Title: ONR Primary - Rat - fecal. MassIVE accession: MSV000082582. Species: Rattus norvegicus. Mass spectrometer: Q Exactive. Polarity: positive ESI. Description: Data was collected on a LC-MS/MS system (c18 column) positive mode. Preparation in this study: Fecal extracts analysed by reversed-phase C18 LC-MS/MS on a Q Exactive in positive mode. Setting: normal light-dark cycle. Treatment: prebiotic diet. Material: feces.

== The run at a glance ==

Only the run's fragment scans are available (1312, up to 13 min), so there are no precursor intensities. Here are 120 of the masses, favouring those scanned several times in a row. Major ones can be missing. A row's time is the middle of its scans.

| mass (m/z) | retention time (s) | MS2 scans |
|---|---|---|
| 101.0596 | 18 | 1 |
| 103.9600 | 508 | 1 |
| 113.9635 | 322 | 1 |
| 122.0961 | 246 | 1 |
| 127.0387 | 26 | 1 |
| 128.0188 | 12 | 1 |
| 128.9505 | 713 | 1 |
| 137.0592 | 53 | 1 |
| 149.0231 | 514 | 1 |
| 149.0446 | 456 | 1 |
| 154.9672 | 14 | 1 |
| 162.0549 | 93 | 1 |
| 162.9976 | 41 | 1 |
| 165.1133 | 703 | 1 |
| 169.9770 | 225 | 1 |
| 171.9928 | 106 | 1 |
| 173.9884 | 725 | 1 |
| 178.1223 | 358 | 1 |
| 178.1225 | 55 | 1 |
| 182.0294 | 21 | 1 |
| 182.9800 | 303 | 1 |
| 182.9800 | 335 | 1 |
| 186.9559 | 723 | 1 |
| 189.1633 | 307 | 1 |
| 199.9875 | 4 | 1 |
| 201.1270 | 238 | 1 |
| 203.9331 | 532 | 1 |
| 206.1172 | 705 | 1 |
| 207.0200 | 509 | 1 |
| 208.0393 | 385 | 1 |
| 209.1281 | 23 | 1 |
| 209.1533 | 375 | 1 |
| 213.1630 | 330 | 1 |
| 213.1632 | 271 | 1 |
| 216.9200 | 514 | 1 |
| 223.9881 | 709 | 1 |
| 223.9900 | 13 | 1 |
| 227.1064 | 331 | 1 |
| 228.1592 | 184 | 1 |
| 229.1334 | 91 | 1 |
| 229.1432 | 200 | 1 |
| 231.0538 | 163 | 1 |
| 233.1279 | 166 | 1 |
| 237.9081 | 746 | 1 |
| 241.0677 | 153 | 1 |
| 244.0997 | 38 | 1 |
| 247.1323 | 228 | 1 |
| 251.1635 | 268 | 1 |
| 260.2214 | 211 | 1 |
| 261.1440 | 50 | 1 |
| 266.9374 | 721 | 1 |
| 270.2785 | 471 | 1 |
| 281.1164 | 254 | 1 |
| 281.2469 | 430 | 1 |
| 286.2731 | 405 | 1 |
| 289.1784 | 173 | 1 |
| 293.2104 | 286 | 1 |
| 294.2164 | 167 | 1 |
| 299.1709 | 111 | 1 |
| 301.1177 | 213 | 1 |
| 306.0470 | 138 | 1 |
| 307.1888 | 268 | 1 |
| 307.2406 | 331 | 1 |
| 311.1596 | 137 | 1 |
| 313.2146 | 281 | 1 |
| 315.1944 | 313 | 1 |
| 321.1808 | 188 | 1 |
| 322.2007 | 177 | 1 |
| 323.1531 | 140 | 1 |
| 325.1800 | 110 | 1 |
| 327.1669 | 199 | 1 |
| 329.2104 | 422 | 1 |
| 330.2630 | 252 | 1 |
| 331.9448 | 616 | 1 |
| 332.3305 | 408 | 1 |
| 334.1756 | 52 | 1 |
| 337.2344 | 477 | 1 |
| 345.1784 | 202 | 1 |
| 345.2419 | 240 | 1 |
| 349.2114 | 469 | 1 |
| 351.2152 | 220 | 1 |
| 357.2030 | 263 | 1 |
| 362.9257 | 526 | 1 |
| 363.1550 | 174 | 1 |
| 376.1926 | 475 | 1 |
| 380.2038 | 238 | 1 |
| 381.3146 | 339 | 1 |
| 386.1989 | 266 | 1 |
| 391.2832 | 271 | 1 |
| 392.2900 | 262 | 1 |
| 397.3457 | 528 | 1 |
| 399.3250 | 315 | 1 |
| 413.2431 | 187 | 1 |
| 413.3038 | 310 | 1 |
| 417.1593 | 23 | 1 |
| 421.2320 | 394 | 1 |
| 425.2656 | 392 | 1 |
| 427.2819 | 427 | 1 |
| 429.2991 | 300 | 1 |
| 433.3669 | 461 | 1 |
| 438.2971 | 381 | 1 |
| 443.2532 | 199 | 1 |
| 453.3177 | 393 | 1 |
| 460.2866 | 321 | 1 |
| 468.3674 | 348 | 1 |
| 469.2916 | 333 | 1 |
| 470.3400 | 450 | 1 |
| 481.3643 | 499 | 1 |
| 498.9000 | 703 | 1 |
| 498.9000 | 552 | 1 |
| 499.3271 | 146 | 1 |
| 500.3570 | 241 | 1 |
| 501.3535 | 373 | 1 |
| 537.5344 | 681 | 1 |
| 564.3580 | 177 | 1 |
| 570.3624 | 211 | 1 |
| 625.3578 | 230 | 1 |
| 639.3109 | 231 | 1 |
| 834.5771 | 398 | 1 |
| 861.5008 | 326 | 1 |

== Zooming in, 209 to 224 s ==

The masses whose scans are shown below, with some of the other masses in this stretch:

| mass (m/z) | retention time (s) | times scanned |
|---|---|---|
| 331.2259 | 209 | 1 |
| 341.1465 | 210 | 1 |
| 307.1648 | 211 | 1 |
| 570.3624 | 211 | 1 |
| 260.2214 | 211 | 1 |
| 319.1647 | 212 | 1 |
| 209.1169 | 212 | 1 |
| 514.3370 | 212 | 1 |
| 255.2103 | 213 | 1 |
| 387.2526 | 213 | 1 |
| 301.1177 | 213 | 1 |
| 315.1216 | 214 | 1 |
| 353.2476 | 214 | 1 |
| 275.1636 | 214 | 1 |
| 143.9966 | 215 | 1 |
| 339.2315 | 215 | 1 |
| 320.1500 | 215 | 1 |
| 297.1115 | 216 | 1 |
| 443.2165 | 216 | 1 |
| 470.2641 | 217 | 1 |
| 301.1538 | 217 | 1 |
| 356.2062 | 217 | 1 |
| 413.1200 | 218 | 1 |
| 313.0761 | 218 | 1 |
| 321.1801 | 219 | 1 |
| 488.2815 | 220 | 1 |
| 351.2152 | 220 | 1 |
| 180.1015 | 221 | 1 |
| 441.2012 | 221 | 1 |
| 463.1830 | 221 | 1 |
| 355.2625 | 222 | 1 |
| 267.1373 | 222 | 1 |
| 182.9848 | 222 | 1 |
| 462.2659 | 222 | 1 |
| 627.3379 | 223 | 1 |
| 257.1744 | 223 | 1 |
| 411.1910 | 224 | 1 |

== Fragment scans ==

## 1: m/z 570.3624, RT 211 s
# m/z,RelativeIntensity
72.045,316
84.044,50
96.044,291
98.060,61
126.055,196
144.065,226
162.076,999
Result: Composition C30H52NO9+; not identified further. (p = 0.96). Class: Steroids and steroid derivatives.
Peak assignments: 72.045 = C3H6NO+; 84.044 = C4H6NO+; 96.044 = C5H6NO+; 98.060 = C5H8NO+; 126.055 = C6H8NO2+; 144.065 = C6H10NO3+; 162.076 = C6H12NO4+

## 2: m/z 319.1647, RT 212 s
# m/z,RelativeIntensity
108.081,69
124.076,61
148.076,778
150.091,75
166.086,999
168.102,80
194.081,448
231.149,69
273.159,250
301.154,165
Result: Likely formula C17H22N2O4 ([M+H]+, ion C17H23N2O4+). (p = 0.94).
Peak assignments: 108.081 = C7H10N+; 124.076 = C7H10NO+; 148.076 = C9H10NO+; 150.091 = C9H12NO+; 166.086 = C9H12NO2+; 168.102 = C9H14NO2+; 194.081 = C10H12NO3+; 231.149 = C14H19N2O+ (loss of C3H4O3); 273.159 = C16H21N2O2+ (loss of CH2O2); 301.154 = C17H21N2O3+ (loss of H2O)

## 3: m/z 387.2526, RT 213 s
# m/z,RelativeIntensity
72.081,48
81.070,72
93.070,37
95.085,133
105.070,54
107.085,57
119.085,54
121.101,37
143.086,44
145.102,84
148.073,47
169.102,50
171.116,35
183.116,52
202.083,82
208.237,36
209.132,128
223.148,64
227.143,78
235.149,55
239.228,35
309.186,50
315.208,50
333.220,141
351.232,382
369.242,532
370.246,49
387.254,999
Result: Composition C24H35O4+; not identified further. (p = 1.00). Class: Steroids and steroid derivatives.
Peak assignments: 81.070 = C6H9+; 93.070 = C7H9+; 95.085 = C7H11+; 105.070 = C8H9+; 107.085 = C8H11+; 119.085 = C9H11+; 121.101 = C9H13+; 143.086 = C11H11+; 145.102 = C11H13+; 169.102 = C13H13+; 171.116 = C13H15+; 209.132 = C16H17+; 223.148 = C17H19+; 227.143 = C16H19O+; 309.186 = C21H25O2+; 333.220 = C24H29O+ (loss of 3 H2O); 351.232 = C24H31O2+ (loss of 2 H2O); 369.242 = C24H33O3+ (loss of H2O); 387.254 = C24H35O4+ (precursor)

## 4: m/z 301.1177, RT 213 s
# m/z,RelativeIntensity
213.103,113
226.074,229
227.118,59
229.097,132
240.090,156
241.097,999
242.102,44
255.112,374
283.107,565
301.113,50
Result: Likely formula C16H16N2O4 ([M+H]+, ion C16H17N2O4+). (p = 0.91).
Ranked candidates for C16H16N2O4 [M+H]+: 16% C=CC1=C(C)C(=CC2=NC(=O)C(CCC(=O)O)=C2C)NC1=O; 84% something else
Peak assignments: 213.103 = C13H13N2O+ (loss of C3H4O3); 226.074 = C13H10N2O2+•; 227.118 = C14H15N2O+ (loss of C2H2O3); 229.097 = C13H13N2O2+ (loss of C3H4O2); 240.090 = C14H12N2O2+•; 241.097 = C14H13N2O2+ (loss of C2H4O2); 255.112 = C15H15N2O2+ (loss of CH2O2); 283.107 = C16H15N2O3+ (loss of H2O)

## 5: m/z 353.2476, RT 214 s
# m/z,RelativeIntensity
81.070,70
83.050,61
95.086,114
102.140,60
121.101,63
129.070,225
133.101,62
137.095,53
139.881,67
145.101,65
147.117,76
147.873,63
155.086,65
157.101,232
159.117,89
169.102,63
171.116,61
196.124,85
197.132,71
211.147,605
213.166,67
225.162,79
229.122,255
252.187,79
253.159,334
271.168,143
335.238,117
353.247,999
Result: Ion formula probably C24H33O2+. (p = 0.78). Class: Steroids and steroid derivatives.
Peak assignments: 81.070 = C6H9+; 83.050 = C5H7O+; 95.086 = C7H11+; 121.101 = C9H13+; 129.070 = C10H9+; 133.101 = C10H13+; 137.095 = C9H13O+; 145.101 = C11H13+; 147.117 = C11H15+; 155.086 = C12H11+; 157.101 = C12H13+; 159.117 = C12H15+; 171.116 = C13H15+; 196.124 = C15H16+•; 197.132 = C15H17+; 211.147 = C16H19+; 229.122 = C15H17O2+; 252.187 = C19H24+•; 253.159 = C18H21O+; 271.168 = C18H23O2+ (loss of C6H10); 335.238 = C24H31O+ (loss of H2O); 353.247 = C24H33O2+ (precursor)

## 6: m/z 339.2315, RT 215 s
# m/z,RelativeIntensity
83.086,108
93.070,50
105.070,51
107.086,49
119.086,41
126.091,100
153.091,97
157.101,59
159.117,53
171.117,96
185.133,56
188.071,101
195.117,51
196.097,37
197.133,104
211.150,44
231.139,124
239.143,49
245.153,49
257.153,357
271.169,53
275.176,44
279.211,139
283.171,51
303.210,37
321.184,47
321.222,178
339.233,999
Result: Ion formula probably C23H31O2+. A better scan would help confirm this. (p = 0.83).
Peak assignments: 83.086 = C6H11+; 93.070 = C7H9+; 105.070 = C8H9+; 107.086 = C8H11+; 119.086 = C9H11+; 153.091 = C9H13O2+; 157.101 = C12H13+; 159.117 = C12H15+; 171.117 = C13H15+; 185.133 = C14H17+; 195.117 = C15H15+; 197.133 = C15H17+; 231.139 = C15H19O2+; 239.143 = C17H19O+; 245.153 = C16H21O2+ (loss of C7H10); 257.153 = C17H21O2+ (loss of C6H10); 271.169 = C18H23O2+ (loss of C5H8); 279.211 = C21H27+ (loss of C2H4O2); 303.210 = C23H27+ (loss of 2 H2O); 321.222 = C23H29O+ (loss of H2O); 339.233 = C23H31O2+ (precursor)

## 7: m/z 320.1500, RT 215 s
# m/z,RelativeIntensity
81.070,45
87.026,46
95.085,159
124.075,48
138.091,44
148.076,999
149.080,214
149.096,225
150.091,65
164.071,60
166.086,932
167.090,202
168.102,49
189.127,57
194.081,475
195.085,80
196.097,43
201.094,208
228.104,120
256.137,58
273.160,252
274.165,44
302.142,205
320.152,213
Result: Low-mass fragments fit 150.091 C9H12NO+, 95.085 C7H11+. Ranked ion formulas (unconfirmed): C17H22NO5+ 0.49.

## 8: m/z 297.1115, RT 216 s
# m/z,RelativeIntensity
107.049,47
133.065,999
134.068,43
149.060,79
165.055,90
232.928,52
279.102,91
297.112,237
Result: Composition C18H17O4+; not identified further. (p = 1.00).
Ranked candidates for C18H18O5 [M+H-H2O]+: 24% 4-Hydroxyenterolactone, O=C1OCC(Cc2cccc(O)c2)C1Cc1ccc(O)c(O)c1; 20% 5-Hydroxyenterolactone, O=C1OCC(Cc2cccc(O)c2)C1Cc1cc(O)cc(O)c1; 9% 6-Hydroxyenterolactone, O=C1OCC(Cc2cccc(O)c2)C1Cc1cc(O)ccc1O; 4% 2-Hydroxyenterolactone, O=C1OCC(Cc2cccc(O)c2)C1Cc1cccc(O)c1O; 43% something else
Peak assignments: 107.049 = C7H7O+; 133.065 = C9H9O+; 149.060 = C9H9O2+; 165.055 = C9H9O3+; 279.102 = C18H15O3+ (loss of H2O); 297.112 = C18H17O4+ (precursor)

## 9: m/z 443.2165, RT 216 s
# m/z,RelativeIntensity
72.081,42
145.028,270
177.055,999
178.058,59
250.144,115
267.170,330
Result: Composition C24H31N2O6+; not identified further. (p = 0.95). Class: Cinnamic acids and derivatives.
Peak assignments: 72.081 = C4H10N+; 145.028 = C9H5O2+; 177.055 = C10H9O3+; 250.144 = C14H20NO3+; 267.170 = C14H23N2O3+

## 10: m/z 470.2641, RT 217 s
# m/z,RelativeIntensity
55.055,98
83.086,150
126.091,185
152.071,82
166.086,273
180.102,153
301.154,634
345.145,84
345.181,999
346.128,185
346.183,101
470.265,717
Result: Ion formula probably C26H36N3O5+. May be an in-source fragment. (p = 0.87).
Peak assignments: 55.055 = C4H7+; 83.086 = C6H11+; 126.091 = C7H12NO+; 152.071 = C8H10NO2+; 166.086 = C9H12NO2+; 180.102 = C10H14NO2+; 301.154 = C17H21N2O3+; 345.145 = C18H21N2O5+; 345.181 = C19H25N2O4+; 470.265 = C26H36N3O5+ (precursor)

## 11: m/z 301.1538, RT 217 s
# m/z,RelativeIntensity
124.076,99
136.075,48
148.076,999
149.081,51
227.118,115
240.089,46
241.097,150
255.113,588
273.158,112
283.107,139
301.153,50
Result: Composition C17H21N2O3+; not identified further. A better scan would help confirm this. (p = 0.91).
Peak assignments: 124.076 = C7H10NO+; 136.075 = C8H10NO+; 148.076 = C9H10NO+; 227.118 = C14H15N2O+ (loss of C3H6O2); 241.097 = C14H13N2O2+ (loss of C3H8O); 255.113 = C15H15N2O2+ (loss of C2H6O); 301.153 = C17H21N2O3+ (precursor)

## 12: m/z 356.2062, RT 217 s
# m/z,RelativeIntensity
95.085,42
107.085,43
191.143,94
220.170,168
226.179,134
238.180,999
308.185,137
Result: Ion formula probably C18H30NO6+. (p = 0.86).
Peak assignments: 95.085 = C7H11+; 107.085 = C8H11+; 191.143 = C13H19O+; 220.170 = C14H22NO+; 226.179 = C13H24NO2+; 238.180 = C14H24NO2+; 308.185 = C17H26NO4+ (loss of CH4O2)

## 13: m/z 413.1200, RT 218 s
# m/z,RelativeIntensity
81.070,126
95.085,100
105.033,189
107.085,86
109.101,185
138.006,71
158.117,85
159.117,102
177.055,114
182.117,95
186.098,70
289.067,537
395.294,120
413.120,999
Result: [M+Na]+ of C20H22O8; a weak lead is populin, O=C(OCC1OC(Oc2ccccc2CO)C(O)C(O)C1O)c1ccccc1 or something close to it. (p = 0.55).
Ranked candidates for C20H22O8 [M+Na]+: 23% populin, O=C(OCC1OC(Oc2ccccc2CO)C(O)C(O)C1O)c1ccccc1; 5% COc1ccc(OC2OC(CO)C(O)C(OC(=O)c3ccccc3)C2O)cc1; 72% something else
Peak assignments: 81.070 = C6H9+; 95.085 = C7H11+; 105.033 = C7H5O+; 107.085 = C8H11+; 109.101 = C8H13+; 159.117 = C12H15+; 177.055 = C10H9O3+; 289.067 = C13H14NaO6+; 413.120 = C20H22NaO8+ (precursor)

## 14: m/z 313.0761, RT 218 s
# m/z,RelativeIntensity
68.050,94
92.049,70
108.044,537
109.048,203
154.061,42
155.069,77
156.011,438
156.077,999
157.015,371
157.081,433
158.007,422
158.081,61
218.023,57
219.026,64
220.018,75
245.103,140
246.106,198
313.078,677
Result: Low-mass fragments fit 156.077 C6H10N3O2+, 108.044 C6H6NO+, 92.049 C6H6N+, 68.050 C4H6N+. Ranked ion formulas (unconfirmed): C12H14FN4O3S+ 0.13.

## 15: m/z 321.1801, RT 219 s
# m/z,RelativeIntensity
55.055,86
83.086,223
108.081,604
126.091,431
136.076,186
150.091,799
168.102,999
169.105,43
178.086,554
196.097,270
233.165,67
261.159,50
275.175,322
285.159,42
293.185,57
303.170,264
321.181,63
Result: Likely formula C17H24N2O4 ([M+H]+, ion C17H25N2O4+). (p = 0.92).
Peak assignments: 55.055 = C4H7+; 83.086 = C6H11+; 108.081 = C7H10N+; 126.091 = C7H12NO+; 136.076 = C8H10NO+; 150.091 = C9H12NO+; 168.102 = C9H14NO2+; 178.086 = C10H12NO2+; 196.097 = C10H14NO3+; 233.165 = C14H21N2O+ (loss of C3H4O3); 261.159 = C15H21N2O2+ (loss of C2H4O2); 275.175 = C16H23N2O2+ (loss of CH2O2); 285.159 = C17H21N2O2+ (loss of 2 H2O); 293.185 = C16H25N2O3+ (loss of CO); 303.170 = C17H23N2O3+ (loss of H2O); 321.181 = C17H25N2O4+ (precursor)

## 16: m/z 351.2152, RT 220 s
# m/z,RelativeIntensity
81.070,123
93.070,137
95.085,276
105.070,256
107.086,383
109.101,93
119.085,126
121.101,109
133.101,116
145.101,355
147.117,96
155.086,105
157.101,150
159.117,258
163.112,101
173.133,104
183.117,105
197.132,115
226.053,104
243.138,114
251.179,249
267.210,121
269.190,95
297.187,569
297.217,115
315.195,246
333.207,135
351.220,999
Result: Losses from the precursor: 2 H2O to 315.195. Low-mass fragments fit 173.133 C13H17+, 163.112 C11H15O+, 159.117 C12H15+, 157.101 C12H13+, 155.086 C12H11+, 147.117 C11H15+, 145.101 C11H13+, 133.101 C10H13+, 121.101 C9H13+, 119.085 C9H11+, 109.101 C8H13+, 107.086 C8H11+, 105.070 C8H9+, 95.085 C7H11+, 93.070 C7H9+, 81.070 C6H9+.

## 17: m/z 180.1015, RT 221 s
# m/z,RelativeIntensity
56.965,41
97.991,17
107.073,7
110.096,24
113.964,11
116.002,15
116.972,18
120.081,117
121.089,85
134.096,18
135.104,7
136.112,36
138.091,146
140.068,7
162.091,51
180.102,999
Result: Composition C10H14NO2+; not identified further. (p = 0.99).
Peak assignments: 110.096 = C7H12N+ (loss of C3H2O2); 120.081 = C8H10N+ (loss of C2H4O2); 121.089 = C8H11N+•; 134.096 = C9H12N+ (loss of CH2O2); 136.112 = C9H14N+ (loss of CO2); 138.091 = C8H12NO+ (loss of C2H2O); 162.091 = C10H12NO+ (loss of H2O); 180.102 = C10H14NO2+ (precursor)

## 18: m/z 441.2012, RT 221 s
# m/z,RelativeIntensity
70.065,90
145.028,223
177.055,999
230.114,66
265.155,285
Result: C24H28N2O6, [M+H]+: Diferuloyl putrescine or an isomer (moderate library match). COc1cc(C=CC(=O)NCCCCNC(=O)C=Cc2ccc(O)c(OC)c2)ccc1O. Belongs to Benzenoids / Phenols.
Peak assignments: 145.028 = C9H5O2+; 177.055 = C10H9O3+; 265.155 = C14H21N2O3+

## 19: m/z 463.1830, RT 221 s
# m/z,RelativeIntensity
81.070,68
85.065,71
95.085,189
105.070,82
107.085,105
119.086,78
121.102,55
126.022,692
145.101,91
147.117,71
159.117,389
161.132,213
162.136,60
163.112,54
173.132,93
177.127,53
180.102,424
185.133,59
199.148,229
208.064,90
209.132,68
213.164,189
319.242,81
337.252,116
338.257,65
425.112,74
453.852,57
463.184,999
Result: Elutes with scan 18, and together they fit one molecule, C24H28N2O6, as [M+H]+ there and [M+Na]+ here. That would make the ion C24H28N2NaO6+.
Peak assignments: 81.070 = C6H9+; 85.065 = C5H9O+; 95.085 = C7H11+; 105.070 = C8H9+; 107.085 = C8H11+; 119.086 = C9H11+; 121.102 = C9H13+; 145.101 = C11H13+; 147.117 = C11H15+; 159.117 = C12H15+; 161.132 = C12H17+; 163.112 = C11H15O+; 173.132 = C13H17+; 177.127 = C12H17O+; 180.102 = C10H14NO2+; 185.133 = C14H17+; 199.148 = C15H19+; 209.132 = C16H17+; 213.164 = C16H21+; 463.184 = C24H28N2NaO6+ (precursor)

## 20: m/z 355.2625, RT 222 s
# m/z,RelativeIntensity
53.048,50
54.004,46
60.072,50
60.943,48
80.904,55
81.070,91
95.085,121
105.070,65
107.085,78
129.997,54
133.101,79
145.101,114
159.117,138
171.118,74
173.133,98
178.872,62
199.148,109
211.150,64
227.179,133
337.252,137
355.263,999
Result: Composition C24H35O2+; not identified further. (p = 0.99). Class: Steroids and steroid derivatives.
Peak assignments: 81.070 = C6H9+; 95.085 = C7H11+; 105.070 = C8H9+; 107.085 = C8H11+; 133.101 = C10H13+; 145.101 = C11H13+; 159.117 = C12H15+; 171.118 = C13H15+; 173.133 = C13H17+; 199.148 = C15H19+; 227.179 = C17H23+; 337.252 = C24H33O+ (loss of H2O); 355.263 = C24H35O2+ (precursor)

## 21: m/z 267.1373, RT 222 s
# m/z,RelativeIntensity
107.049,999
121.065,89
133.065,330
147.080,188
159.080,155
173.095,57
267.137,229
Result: Composition C18H19O2+; not identified further. (p = 1.00).
Peak assignments: 107.049 = C7H7O+; 121.065 = C8H9O+; 133.065 = C9H9O+; 147.080 = C10H11O+; 159.080 = C11H11O+; 173.095 = C12H13O+ (loss of C6H6O); 267.137 = C18H19O2+ (precursor)

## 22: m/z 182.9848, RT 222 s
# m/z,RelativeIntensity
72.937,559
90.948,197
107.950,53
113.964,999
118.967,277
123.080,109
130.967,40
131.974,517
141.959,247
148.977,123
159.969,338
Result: Likely inorganic or metal-containing ion. (p = 0.80)

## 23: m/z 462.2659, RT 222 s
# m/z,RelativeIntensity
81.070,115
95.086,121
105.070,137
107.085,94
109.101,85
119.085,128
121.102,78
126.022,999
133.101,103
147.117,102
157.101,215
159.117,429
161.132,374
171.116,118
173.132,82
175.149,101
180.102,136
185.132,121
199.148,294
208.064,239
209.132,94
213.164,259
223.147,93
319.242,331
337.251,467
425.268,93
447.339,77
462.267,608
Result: Ion formula probably C26H40NO4S+. (p = 0.64).
Peak assignments: 81.070 = C6H9+; 95.086 = C7H11+; 105.070 = C8H9+; 107.085 = C8H11+; 109.101 = C8H13+; 119.085 = C9H11+; 121.102 = C9H13+; 126.022 = C2H8NO3S+; 133.101 = C10H13+; 147.117 = C11H15+; 157.101 = C12H13+; 159.117 = C12H15+; 161.132 = C12H17+; 171.116 = C13H15+; 173.132 = C13H17+; 175.149 = C13H19+; 180.102 = C10H14NO2+; 185.132 = C14H17+; 199.148 = C15H19+; 208.064 = C7H14NO4S+; 209.132 = C16H17+; 213.164 = C16H21+; 223.147 = C17H19+; 319.242 = C24H31+; 337.251 = C24H33O+; 462.267 = C26H40NO4S+ (precursor)

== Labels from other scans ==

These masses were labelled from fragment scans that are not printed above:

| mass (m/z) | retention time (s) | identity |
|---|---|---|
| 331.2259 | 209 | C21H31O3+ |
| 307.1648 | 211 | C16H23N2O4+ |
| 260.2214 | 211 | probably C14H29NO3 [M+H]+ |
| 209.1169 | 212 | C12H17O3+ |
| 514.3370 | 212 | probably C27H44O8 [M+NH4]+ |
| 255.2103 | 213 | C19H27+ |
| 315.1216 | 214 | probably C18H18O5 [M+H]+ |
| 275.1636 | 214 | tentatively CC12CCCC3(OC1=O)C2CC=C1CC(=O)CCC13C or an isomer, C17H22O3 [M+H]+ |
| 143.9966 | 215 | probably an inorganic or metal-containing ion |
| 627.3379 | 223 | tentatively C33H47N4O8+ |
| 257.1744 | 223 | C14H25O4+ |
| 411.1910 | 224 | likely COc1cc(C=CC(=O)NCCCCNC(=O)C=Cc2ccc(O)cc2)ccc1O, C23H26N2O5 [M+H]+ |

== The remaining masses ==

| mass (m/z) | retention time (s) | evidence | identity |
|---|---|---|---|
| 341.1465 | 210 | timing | probably [M+Na]+ of the molecule that gives 319.1647 (C17H22N2O4) |
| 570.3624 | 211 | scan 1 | C30H52NO9+ |
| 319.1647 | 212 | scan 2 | probably C17H22N2O4 [M+H]+ |
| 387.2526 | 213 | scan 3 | C24H35O4+ |
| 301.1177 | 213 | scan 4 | probably C16H16N2O4 [M+H]+ |
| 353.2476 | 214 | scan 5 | tentatively C24H33O2+ |
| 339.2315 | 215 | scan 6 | tentatively C23H31O2+ |
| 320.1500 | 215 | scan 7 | unknown |
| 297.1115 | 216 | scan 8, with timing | probably [M+H-H2O]+ of the molecule that gives 315.1216 (C18H18O5) |
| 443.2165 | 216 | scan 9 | C24H31N2O6+ |
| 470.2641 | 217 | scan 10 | tentatively C26H36N3O5+ |
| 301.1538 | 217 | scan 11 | probably C17H21N2O3+ |
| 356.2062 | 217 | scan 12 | tentatively C18H30NO6+ |
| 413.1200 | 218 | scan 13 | tentatively populin or an isomer, C20H22O8 [M+Na]+ |
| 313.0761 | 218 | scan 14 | unknown |
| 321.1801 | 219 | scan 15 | probably C17H24N2O4 [M+H]+ |
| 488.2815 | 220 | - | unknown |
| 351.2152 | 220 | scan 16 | unknown |
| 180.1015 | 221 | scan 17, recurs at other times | C10H14NO2+ (perhaps background, or a peak's tail) |
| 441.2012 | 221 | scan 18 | tentatively Diferuloyl putrescine or an isomer, C24H28N2O6 [M+H]+ |
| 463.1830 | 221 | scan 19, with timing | probably [M+Na]+ of the molecule that gives 441.2012 (tentatively Diferuloyl putrescine or an isomer) |
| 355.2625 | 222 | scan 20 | C24H35O2+ |
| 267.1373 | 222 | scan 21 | C18H19O2+ |
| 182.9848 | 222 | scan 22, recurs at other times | probably an inorganic or metal-containing ion (perhaps background, or a peak's tail) |
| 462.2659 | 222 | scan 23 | tentatively C26H40NO4S+ |

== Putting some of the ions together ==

- At 212 s, 2 masses probably come from one molecule, C17H22N2O4: 319.1647 [M+H]+ and 341.1465 [M+Na]+.
- At 214 s, 2 masses probably come from one molecule, C18H18O5: 315.1216 [M+H]+ and 297.1115 [M+H-H2O]+.
- At 221 s, 2 masses probably come from one molecule, tentatively Diferuloyl putrescine or an isomer (C24H28N2O6): 441.2012 [M+H]+ and 463.1830 [M+Na]+.